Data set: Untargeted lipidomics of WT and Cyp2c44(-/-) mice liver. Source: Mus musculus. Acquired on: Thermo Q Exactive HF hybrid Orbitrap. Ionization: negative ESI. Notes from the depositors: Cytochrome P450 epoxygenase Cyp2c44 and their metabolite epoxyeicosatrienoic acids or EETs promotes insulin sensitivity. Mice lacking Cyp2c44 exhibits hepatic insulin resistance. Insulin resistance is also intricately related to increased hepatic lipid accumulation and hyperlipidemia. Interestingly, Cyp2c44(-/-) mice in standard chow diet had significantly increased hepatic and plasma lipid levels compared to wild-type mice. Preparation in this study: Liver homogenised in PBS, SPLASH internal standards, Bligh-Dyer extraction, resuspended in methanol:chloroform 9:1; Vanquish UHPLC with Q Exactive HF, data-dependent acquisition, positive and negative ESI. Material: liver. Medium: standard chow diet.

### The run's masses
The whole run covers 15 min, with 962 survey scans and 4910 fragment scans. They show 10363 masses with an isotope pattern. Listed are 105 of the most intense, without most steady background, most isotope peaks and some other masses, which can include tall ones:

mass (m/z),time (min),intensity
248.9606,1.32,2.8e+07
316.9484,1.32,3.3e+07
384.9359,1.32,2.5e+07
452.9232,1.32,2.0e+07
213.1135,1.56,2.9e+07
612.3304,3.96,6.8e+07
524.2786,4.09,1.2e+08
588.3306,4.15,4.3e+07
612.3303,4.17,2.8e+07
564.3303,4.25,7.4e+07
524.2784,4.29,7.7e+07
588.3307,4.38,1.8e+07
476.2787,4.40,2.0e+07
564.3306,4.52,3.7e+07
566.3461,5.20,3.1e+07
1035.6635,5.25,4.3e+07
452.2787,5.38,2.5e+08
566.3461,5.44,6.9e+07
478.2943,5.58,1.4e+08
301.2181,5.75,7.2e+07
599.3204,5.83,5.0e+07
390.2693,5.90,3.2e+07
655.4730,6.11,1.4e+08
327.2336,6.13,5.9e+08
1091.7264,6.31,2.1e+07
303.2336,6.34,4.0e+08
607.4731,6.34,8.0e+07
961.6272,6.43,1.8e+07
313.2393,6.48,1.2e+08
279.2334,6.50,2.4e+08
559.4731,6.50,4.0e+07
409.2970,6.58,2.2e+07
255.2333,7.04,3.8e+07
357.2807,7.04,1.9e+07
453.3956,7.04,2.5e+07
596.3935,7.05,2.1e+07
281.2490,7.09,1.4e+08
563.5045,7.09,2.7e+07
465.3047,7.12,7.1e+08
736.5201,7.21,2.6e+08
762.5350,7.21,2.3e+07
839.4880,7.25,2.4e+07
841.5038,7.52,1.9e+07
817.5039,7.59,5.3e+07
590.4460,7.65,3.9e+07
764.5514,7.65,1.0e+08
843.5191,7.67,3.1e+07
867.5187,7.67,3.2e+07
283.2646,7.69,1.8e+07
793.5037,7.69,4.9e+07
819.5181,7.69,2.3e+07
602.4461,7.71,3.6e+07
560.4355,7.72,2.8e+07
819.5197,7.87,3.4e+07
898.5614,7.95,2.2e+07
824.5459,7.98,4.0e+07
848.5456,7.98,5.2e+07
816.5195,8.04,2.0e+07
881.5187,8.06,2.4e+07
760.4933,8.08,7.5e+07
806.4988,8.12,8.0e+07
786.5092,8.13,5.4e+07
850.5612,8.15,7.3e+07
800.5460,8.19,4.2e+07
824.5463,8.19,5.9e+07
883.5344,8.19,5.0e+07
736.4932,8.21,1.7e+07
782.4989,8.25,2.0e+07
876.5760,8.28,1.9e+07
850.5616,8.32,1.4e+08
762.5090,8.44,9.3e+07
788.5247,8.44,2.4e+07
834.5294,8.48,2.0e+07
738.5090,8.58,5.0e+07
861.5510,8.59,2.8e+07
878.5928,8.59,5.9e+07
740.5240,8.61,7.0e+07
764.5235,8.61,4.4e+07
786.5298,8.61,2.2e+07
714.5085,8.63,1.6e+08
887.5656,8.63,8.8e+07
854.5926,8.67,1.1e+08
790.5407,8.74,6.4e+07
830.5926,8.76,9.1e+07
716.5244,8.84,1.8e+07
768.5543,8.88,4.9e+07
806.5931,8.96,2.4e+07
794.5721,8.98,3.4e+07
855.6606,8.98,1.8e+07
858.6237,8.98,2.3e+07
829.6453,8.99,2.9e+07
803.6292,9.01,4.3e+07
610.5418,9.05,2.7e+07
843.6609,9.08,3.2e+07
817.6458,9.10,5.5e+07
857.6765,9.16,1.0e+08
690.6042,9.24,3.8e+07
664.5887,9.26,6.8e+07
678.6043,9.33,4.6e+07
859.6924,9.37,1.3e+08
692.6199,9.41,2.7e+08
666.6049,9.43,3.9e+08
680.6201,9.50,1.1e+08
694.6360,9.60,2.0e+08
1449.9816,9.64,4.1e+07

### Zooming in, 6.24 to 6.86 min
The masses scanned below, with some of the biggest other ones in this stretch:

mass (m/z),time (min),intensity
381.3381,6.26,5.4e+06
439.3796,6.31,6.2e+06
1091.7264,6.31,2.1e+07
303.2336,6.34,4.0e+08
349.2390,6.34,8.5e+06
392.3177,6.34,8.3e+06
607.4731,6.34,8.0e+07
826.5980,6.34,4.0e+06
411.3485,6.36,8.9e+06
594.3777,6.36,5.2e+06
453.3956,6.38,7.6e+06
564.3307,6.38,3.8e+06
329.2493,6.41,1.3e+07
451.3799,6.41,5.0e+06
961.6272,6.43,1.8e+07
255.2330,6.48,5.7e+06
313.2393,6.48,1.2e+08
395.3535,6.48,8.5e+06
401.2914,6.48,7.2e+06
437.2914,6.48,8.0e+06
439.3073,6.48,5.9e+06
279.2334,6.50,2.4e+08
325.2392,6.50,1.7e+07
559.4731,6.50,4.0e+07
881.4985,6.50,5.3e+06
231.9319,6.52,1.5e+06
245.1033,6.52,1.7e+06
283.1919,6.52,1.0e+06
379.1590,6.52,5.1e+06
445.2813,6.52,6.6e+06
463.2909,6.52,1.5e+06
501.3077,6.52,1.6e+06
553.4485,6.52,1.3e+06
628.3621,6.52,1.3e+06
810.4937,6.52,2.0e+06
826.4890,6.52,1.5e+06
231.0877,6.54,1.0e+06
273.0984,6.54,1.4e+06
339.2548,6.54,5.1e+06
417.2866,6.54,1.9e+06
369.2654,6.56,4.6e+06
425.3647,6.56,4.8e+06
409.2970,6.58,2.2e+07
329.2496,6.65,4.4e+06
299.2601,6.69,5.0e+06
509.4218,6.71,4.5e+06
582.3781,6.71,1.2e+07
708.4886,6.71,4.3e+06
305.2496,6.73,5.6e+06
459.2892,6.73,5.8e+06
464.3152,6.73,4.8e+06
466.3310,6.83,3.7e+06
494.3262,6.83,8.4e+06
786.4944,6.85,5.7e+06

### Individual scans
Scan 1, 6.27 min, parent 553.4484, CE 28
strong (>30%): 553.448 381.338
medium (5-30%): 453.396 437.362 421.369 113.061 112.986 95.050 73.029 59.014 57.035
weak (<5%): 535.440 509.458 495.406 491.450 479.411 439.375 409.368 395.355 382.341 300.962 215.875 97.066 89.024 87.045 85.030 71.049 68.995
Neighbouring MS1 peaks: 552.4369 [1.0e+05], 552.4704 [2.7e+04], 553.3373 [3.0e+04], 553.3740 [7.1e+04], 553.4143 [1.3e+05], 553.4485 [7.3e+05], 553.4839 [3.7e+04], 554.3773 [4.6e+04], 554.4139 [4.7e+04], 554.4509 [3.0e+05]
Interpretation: Composition C33H61O6-; not identified further. (p = 0.93).
Annotated peaks:
  57.035 = C3H5O-
  59.014 = C2H3O2-
  71.049 = C4H7O-
  73.029 = C3H5O2-
  85.030 = C4H5O2-
  87.045 = C4H7O2-
  89.024 = C3H5O3-
  95.050 = C6H7O-
  97.066 = C6H9O-
  113.061 = C6H9O2-
  381.338 = C24H45O3-
  395.355 = C25H47O3-
  421.369 = C27H49O3-
  453.396 = C28H53O4-
  479.411 = C30H55O4-
  491.450 = C32H59O3-
  495.406 = C30H55O5-
  509.458 = C32H61O4-
  553.448 = C33H61O6- precursor

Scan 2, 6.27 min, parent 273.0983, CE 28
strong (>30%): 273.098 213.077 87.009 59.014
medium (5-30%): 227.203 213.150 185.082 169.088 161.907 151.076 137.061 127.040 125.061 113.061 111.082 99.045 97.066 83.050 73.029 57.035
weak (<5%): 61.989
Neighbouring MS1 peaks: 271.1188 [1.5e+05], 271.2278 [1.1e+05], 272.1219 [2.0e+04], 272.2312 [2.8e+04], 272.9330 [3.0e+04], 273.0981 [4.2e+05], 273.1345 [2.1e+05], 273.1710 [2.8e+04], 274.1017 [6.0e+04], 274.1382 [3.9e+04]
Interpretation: Composition C12H17O7-; not identified further. (p = 0.99).
Annotated peaks:
  57.035 = C3H5O-
  59.014 = C2H3O2-
  73.029 = C3H5O2-
  83.050 = C5H7O-
  87.009 = C3H3O3-
  97.066 = C6H9O-
  99.045 = C5H7O2-
  111.082 = C7H11O-
  113.061 = C6H9O2-
  125.061 = C7H9O2-
  127.040 = C6H7O3-
  137.061 = C8H9O2-
  151.076 = C9H11O2-
  169.088 = C9H13O3-
  185.082 = C9H13O4-
  213.077 = C10H13O5-
  273.098 = C12H17O7- precursor

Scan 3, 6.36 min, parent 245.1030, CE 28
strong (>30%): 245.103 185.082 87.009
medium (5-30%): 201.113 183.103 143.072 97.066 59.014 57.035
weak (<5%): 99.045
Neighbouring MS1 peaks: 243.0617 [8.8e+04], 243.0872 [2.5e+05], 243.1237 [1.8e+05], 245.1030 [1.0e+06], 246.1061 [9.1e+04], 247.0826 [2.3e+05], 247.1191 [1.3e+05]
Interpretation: Composition C11H17O6-; not identified further. (p = 1.00).
Annotated peaks:
  57.035 = C3H5O-
  59.014 = C2H3O2-
  87.009 = C3H3O3-
  97.066 = C6H9O-
  99.045 = C5H7O2-
  143.072 = C7H11O3-
  183.103 = C10H15O3-
  185.082 = C9H13O4-
  201.113 = C10H17O4-
  245.103 = C11H17O6- precursor

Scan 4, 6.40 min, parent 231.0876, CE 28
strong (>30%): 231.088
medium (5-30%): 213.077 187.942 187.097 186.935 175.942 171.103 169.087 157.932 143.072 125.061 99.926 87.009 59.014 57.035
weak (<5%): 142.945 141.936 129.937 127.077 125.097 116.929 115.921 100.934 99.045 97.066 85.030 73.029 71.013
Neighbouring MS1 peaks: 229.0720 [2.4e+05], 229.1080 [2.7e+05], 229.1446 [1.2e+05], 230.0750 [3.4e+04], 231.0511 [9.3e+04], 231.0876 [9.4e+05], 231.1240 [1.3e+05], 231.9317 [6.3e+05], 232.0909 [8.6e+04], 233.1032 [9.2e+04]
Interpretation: Composition C10H15O6-; not identified further. (p = 0.99).
Annotated peaks:
  57.035 = C3H5O-
  59.014 = C2H3O2-
  71.013 = C3H3O2-
  73.029 = C3H5O2-
  85.030 = C4H5O2-
  87.009 = C3H3O3-
  97.066 = C6H9O-
  99.045 = C5H7O2-
  125.061 = C7H9O2-
  125.097 = C8H13O-
  127.077 = C7H11O2-
  143.072 = C7H11O3-
  169.087 = C9H13O3-
  187.097 = C9H15O4-
  213.077 = C10H13O5-
  231.088 = C10H15O6- precursor

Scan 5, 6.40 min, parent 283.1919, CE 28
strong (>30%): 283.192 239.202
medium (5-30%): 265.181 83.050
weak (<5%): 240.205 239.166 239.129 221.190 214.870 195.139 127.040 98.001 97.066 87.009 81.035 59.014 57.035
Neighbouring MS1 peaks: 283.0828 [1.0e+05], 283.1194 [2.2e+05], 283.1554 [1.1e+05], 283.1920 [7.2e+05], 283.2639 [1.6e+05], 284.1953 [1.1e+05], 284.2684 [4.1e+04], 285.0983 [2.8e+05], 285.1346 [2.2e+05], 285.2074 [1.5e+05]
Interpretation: Ion C16H27O4-, likely [M-H]- of C16H28O4; structure open. (p = 0.89).
Annotated peaks:
  57.035 = C3H5O-
  59.014 = C2H3O2-
  81.035 = C5H5O-
  83.050 = C5H7O-
  87.009 = C3H3O3-
  97.066 = C6H9O-
  127.040 = C6H7O3-
  195.139 = C12H19O2-
  239.129 = C13H19O4-
  239.166 = C14H23O3-
  239.202 = C15H27O2-
  265.181 = C16H25O3-
  283.192 = C16H27O4- precursor

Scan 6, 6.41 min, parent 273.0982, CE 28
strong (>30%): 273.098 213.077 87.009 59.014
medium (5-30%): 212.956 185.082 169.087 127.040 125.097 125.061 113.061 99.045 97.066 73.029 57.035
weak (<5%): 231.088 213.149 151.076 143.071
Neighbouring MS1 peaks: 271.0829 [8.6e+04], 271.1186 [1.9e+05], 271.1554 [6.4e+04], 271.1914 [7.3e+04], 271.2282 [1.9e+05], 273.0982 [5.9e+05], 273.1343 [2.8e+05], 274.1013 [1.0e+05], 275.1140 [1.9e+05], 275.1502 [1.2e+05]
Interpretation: Composition C12H17O7-; not identified further. (p = 0.99).
Annotated peaks:
  57.035 = C3H5O-
  59.014 = C2H3O2-
  73.029 = C3H5O2-
  87.009 = C3H3O3-
  97.066 = C6H9O-
  99.045 = C5H7O2-
  113.061 = C6H9O2-
  125.061 = C7H9O2-
  125.097 = C8H13O-
  127.040 = C6H7O3-
  143.071 = C7H11O3-
  151.076 = C9H11O2-
  169.087 = C9H13O3-
  185.082 = C9H13O4-
  213.077 = C10H13O5-
  231.088 = C10H15O6-
  273.098 = C12H17O7- precursor

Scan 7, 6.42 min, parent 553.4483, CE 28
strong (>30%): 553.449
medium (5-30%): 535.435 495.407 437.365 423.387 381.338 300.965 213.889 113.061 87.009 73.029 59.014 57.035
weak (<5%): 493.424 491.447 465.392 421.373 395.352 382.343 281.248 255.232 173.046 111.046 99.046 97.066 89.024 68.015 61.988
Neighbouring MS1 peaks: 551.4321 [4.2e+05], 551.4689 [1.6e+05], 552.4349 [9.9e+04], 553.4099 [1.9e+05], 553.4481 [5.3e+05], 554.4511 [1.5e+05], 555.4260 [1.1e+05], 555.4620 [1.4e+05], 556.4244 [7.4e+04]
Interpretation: Composition C33H61O6-; not identified further. (p = 0.99).
Annotated peaks:
  57.035 = C3H5O-
  59.014 = C2H3O2-
  73.029 = C3H5O2-
  87.009 = C3H3O3-
  89.024 = C3H5O3-
  97.066 = C6H9O-
  99.046 = C5H7O2-
  111.046 = C6H7O2-
  113.061 = C6H9O2-
  173.046 = C7H9O5-
  281.248 = C18H33O2-
  381.338 = C24H45O3-
  437.365 = C27H49O4-
  491.447 = C32H59O3-
  495.407 = C30H55O5-
  535.435 = C33H59O5-
  553.449 = C33H61O6- precursor

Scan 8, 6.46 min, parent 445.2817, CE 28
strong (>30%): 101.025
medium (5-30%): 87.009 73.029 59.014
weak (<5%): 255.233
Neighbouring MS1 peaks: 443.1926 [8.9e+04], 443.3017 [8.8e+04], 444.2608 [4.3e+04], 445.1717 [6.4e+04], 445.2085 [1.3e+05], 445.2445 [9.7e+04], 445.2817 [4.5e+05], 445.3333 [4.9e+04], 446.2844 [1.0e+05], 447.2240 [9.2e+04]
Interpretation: Tentative composition C23H41O8-. (p = 0.51).
Annotated peaks:
  59.014 = C2H3O2-
  73.029 = C3H5O2-
  87.009 = C3H3O3-
  101.025 = C4H5O3-
  255.233 = C16H31O2-

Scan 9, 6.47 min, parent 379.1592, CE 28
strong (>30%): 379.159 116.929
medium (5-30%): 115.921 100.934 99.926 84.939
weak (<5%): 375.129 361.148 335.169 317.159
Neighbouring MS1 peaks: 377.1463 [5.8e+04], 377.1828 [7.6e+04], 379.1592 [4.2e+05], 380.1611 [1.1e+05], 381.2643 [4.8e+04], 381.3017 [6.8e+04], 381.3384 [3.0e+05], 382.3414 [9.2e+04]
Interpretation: Reads as metal adduct ion. (p = 0.55)

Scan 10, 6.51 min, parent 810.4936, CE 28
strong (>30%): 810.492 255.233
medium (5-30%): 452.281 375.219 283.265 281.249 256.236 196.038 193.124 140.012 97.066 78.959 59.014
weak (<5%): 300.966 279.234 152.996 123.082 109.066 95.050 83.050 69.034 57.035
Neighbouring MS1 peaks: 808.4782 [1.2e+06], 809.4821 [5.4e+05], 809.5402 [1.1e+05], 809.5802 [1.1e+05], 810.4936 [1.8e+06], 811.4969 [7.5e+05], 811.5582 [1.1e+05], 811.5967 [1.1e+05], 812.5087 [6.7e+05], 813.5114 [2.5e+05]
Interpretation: A weak lead: PE 38:6;O3, C43H74NO11P, [M-H]-. (p = 0.52).
Annotated peaks:
  57.035 = C3H5O-
  59.014 = C2H3O2-
  69.034 = C4H5O-
  78.959 = O3P-
  83.050 = C5H7O-
  95.050 = C6H7O-
  97.066 = C6H9O-
  109.066 = C7H9O-
  123.082 = C8H11O-
  140.012 = C2H7NO4P-
  152.996 = C3H6O5P-
  193.124 = C12H17O2-
  196.038 = C5H11NO5P-
  255.233 = C16H31O2-
  279.234 = C18H31O2-
  281.249 = C18H33O2-
  283.265 = C18H35O2-
  375.219 = C22H31O5-
  810.492 = C43H73NO11P- precursor

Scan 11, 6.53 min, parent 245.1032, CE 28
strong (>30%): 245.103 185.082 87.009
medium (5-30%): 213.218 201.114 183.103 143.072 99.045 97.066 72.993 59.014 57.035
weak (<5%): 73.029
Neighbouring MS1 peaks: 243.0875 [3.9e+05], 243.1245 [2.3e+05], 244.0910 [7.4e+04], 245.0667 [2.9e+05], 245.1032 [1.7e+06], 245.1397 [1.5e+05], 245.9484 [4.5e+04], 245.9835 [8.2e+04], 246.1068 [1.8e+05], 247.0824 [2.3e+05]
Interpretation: Composition C11H17O6-; not identified further. (p = 1.00).
Annotated peaks:
  57.035 = C3H5O-
  59.014 = C2H3O2-
  72.993 = C2HO3-
  73.029 = C3H5O2-
  87.009 = C3H3O3-
  97.066 = C6H9O-
  99.045 = C5H7O2-
  143.072 = C7H11O3-
  183.103 = C10H15O3-
  185.082 = C9H13O4-
  201.114 = C10H17O4-
  245.103 = C11H17O6- precursor

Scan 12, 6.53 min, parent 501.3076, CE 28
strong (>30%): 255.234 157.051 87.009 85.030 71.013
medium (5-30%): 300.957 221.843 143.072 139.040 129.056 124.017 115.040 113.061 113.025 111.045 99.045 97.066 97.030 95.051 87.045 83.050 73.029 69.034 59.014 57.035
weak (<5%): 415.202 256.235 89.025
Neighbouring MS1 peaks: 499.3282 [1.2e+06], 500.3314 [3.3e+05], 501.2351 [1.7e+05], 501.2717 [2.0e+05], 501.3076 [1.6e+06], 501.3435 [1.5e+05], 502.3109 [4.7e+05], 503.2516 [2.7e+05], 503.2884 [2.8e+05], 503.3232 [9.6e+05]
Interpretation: Tentative composition C26H45O9-. (p = 0.78).
Annotated peaks:
  57.035 = C3H5O-
  59.014 = C2H3O2-
  69.034 = C4H5O-
  71.013 = C3H3O2-
  73.029 = C3H5O2-
  83.050 = C5H7O-
  85.030 = C4H5O2-
  87.009 = C3H3O3-
  87.045 = C4H7O2-
  89.025 = C3H5O3-
  95.051 = C6H7O-
  97.030 = C5H5O2-
  97.066 = C6H9O-
  99.045 = C5H7O2-
  111.045 = C6H7O2-
  113.025 = C5H5O3-
  113.061 = C6H9O2-
  115.040 = C5H7O3-
  129.056 = C6H9O3-
  139.040 = C7H7O3-
  143.072 = C7H11O3-
  157.051 = C7H9O4-
  255.234 = C16H31O2-

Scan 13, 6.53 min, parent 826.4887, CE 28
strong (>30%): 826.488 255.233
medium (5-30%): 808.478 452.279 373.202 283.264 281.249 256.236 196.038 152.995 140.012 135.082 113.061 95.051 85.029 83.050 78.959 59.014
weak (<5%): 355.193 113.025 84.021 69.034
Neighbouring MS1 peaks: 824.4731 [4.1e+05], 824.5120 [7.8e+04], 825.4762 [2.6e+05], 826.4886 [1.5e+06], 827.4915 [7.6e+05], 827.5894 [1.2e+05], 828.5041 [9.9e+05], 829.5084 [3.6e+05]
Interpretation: A weak lead: PE 38:6;O4, C43H74NO12P, [M-H]-. (p = 0.53).
Annotated peaks:
  59.014 = C2H3O2-
  78.959 = O3P-
  83.050 = C5H7O-
  85.029 = C4H5O2-
  95.051 = C6H7O-
  113.025 = C5H5O3-
  113.061 = C6H9O2-
  135.082 = C9H11O-
  140.012 = C2H7NO4P-
  152.995 = C3H6O5P-
  196.038 = C5H11NO5P-
  255.233 = C16H31O2-
  281.249 = C18H33O2-
  283.264 = C18H35O2-
  355.193 = C22H27O4-
  452.279 = C21H43NO7P-
  808.478 = C43H71NO11P-
  826.488 = C43H73NO12P- precursor

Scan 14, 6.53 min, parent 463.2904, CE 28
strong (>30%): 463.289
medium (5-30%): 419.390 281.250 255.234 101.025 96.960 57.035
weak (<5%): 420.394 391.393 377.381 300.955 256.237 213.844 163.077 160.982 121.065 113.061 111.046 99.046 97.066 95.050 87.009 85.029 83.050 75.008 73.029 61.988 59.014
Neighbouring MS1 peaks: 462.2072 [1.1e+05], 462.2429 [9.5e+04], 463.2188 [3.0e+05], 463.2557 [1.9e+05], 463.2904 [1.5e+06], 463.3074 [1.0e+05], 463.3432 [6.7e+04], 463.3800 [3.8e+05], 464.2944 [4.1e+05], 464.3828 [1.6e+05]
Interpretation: Fragments with one fitting formula: 113.061 C6H9O2-, 111.046 C6H7O2-, 101.025 C4H5O3-, 99.046 C5H7O2-, 97.066 C6H9O-, 95.050 C6H7O-, 87.009 C3H3O3-, 83.050 C5H7O-, 59.014 C2H3O2-, 57.035 C3H5O-. No confident formula. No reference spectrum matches.

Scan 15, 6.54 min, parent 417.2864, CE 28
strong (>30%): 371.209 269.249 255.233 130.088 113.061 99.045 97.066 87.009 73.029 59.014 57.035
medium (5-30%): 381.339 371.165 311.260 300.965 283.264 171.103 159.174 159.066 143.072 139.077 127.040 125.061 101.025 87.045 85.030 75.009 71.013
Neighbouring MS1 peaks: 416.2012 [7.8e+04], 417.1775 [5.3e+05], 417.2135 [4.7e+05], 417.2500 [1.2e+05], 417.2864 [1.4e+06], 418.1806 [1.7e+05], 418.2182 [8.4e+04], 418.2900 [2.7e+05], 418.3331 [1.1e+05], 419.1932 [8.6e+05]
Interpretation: Tentative composition C22H41O7-. (p = 0.76).
Annotated peaks:
  57.035 = C3H5O-
  59.014 = C2H3O2-
  71.013 = C3H3O2-
  73.029 = C3H5O2-
  75.009 = C2H3O3-
  85.030 = C4H5O2-
  87.009 = C3H3O3-
  87.045 = C4H7O2-
  97.066 = C6H9O-
  99.045 = C5H7O2-
  101.025 = C4H5O3-
  113.061 = C6H9O2-
  125.061 = C7H9O2-
  127.040 = C6H7O3-
  139.077 = C8H11O2-
  143.072 = C7H11O3-
  159.066 = C7H11O4-
  171.103 = C9H15O3-
  255.233 = C16H31O2-
  269.249 = C17H33O2-
  283.264 = C18H35O2-
  311.260 = C19H35O3-

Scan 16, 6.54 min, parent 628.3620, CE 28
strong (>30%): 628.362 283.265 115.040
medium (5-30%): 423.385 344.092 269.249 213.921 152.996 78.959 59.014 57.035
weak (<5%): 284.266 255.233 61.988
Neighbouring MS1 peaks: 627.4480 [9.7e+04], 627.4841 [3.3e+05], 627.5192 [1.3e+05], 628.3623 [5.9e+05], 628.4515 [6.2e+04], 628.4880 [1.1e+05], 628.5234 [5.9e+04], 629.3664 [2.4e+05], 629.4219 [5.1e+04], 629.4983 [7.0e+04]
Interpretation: A weak lead: PE 25:1;O, C30H58NO9P, [M+Na-2H]-. Another ion of the same compound would help confirm this. (p = 0.53).
Annotated peaks:
  57.035 = C3H5O-
  59.014 = C2H3O2-
  78.959 = O3P-
  115.040 = C5H7O3-
  255.233 = C16H31O2-
  269.249 = C17H33O2-
  283.265 = C18H35O2-
  423.385 = C27H51O3-
  628.362 = C30H56NNaO9P- precursor

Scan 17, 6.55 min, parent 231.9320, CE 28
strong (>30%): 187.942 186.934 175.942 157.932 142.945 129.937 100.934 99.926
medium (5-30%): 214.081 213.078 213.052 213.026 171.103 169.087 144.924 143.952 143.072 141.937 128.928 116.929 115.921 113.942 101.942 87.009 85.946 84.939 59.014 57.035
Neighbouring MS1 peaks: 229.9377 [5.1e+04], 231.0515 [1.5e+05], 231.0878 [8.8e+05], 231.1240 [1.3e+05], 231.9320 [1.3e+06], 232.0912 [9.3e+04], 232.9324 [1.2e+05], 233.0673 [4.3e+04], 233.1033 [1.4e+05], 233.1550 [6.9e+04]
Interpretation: Reads as inorganic or metal-containing ion. (p = 0.80)

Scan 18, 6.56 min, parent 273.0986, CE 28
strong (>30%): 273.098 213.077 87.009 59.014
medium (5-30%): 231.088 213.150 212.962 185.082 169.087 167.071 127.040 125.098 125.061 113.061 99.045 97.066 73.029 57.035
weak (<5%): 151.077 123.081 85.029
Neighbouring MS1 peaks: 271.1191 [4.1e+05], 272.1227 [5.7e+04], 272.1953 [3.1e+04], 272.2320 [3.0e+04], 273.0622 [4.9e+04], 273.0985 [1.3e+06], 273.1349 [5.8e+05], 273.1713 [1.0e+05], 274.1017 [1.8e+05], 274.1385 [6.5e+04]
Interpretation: Composition C12H17O7-; not identified further. (p = 0.99).
Annotated peaks:
  57.035 = C3H5O-
  59.014 = C2H3O2-
  73.029 = C3H5O2-
  85.029 = C4H5O2-
  87.009 = C3H3O3-
  97.066 = C6H9O-
  99.045 = C5H7O2-
  113.061 = C6H9O2-
  123.081 = C8H11O-
  125.061 = C7H9O2-
  125.098 = C8H13O-
  127.040 = C6H7O3-
  151.077 = C9H11O2-
  167.071 = C9H11O3-
  169.087 = C9H13O3-
  185.082 = C9H13O4-
  213.077 = C10H13O5-
  231.088 = C10H15O6-
  273.098 = C12H17O7- precursor

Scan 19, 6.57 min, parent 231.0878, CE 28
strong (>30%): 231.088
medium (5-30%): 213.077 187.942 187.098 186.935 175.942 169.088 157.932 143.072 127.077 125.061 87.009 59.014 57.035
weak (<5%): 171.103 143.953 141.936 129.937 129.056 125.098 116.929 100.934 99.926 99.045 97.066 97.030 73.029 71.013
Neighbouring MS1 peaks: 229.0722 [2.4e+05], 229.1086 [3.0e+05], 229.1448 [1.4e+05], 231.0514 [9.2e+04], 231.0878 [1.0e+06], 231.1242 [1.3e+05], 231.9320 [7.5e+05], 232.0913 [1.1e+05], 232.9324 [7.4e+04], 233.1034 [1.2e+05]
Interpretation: Composition C10H15O6-; not identified further. (p = 0.99).
Annotated peaks:
  57.035 = C3H5O-
  59.014 = C2H3O2-
  71.013 = C3H3O2-
  73.029 = C3H5O2-
  87.009 = C3H3O3-
  97.030 = C5H5O2-
  97.066 = C6H9O-
  99.045 = C5H7O2-
  125.061 = C7H9O2-
  125.098 = C8H13O-
  127.077 = C7H11O2-
  129.056 = C6H9O3-
  143.072 = C7H11O3-
  169.088 = C9H13O3-
  187.098 = C9H15O4-
  213.077 = C10H13O5-
  231.088 = C10H15O6- precursor

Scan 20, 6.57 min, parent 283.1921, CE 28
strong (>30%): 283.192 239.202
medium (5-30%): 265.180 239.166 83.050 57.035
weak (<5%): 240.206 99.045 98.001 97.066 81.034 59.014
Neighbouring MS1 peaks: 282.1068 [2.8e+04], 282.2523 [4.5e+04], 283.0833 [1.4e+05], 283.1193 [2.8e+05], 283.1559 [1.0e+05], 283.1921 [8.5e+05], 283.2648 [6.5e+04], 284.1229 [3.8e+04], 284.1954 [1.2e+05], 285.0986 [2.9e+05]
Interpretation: Ion C16H27O4-, likely [M-H]- of C16H28O4; structure open. (p = 0.90).
Annotated peaks:
  57.035 = C3H5O-
  59.014 = C2H3O2-
  81.034 = C5H5O-
  83.050 = C5H7O-
  97.066 = C6H9O-
  99.045 = C5H7O2-
  239.166 = C14H23O3-
  239.202 = C15H27O2-
  283.192 = C16H27O4- precursor

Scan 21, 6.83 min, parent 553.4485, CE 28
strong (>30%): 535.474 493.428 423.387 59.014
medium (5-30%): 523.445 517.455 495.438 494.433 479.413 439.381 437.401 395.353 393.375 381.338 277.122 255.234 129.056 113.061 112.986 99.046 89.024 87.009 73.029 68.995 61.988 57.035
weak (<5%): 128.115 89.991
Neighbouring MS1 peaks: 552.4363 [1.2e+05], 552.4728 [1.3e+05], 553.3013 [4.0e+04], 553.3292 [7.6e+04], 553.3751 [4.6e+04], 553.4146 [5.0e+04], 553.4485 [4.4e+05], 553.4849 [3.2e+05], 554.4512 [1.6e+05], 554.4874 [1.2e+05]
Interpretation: Composition C33H61O6-; not identified further. (p = 0.93).
Annotated peaks:
  57.035 = C3H5O-
  59.014 = C2H3O2-
  73.029 = C3H5O2-
  87.009 = C3H3O3-
  89.024 = C3H5O3-
  99.046 = C5H7O2-
  113.061 = C6H9O2-
  129.056 = C6H9O3-
  255.234 = C16H31O2-
  381.338 = C24H45O3-
  393.375 = C26H49O2-
  395.353 = C25H47O3-
  437.401 = C28H53O3-
  439.381 = C27H51O4-
  479.413 = C30H55O4-
  493.428 = C31H57O4-

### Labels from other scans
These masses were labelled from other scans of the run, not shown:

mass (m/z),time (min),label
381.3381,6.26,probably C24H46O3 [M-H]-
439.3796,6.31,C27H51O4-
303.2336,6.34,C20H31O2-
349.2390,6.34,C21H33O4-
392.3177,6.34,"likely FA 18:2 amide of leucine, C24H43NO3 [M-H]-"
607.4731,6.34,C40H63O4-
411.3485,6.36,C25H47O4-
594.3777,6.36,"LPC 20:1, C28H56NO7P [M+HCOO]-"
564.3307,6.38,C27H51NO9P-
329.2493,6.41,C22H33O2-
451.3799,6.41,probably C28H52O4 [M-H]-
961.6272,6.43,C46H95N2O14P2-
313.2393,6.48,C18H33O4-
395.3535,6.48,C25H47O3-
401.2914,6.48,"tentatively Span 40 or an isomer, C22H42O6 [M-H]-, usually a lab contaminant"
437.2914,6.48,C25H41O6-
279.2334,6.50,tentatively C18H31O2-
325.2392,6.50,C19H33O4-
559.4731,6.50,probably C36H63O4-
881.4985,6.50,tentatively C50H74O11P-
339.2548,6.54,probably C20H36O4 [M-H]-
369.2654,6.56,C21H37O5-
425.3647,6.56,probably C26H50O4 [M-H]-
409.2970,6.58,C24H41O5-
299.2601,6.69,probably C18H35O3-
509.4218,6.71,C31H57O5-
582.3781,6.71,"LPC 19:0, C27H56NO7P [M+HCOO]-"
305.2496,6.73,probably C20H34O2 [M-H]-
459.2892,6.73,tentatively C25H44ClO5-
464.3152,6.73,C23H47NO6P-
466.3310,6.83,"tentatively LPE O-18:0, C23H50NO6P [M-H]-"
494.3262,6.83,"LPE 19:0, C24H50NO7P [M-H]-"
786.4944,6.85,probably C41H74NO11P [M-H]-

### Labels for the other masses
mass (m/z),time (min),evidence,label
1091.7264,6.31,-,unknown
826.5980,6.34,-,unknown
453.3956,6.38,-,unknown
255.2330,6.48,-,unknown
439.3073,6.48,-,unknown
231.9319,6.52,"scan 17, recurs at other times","probably an inorganic or metal-containing ion (perhaps background, or a peak's tail)"
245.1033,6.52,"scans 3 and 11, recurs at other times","C11H17O6- (perhaps background, or a peak's tail)"
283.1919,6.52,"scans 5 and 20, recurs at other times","probably C16H28O4 [M-H]- (perhaps background, or a peak's tail)"
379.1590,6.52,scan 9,probably a metal adduct ion
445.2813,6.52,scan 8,tentatively C23H41O8-
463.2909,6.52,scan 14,unknown
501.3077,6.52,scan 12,tentatively C26H45O9-
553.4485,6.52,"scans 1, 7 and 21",C33H61O6-
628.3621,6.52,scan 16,"tentatively PE 25:1;O, C30H58NO9P [M+Na-2H]-"
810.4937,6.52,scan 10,"tentatively PE 38:6;O3, C43H74NO11P [M-H]-"
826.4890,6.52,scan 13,"tentatively PE 38:6;O4, C43H74NO12P [M-H]-"
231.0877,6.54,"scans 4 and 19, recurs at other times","C10H15O6- (perhaps background, or a peak's tail)"
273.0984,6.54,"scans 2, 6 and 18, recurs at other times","C12H17O7- (perhaps background, or a peak's tail)"
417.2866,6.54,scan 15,tentatively C22H41O7-
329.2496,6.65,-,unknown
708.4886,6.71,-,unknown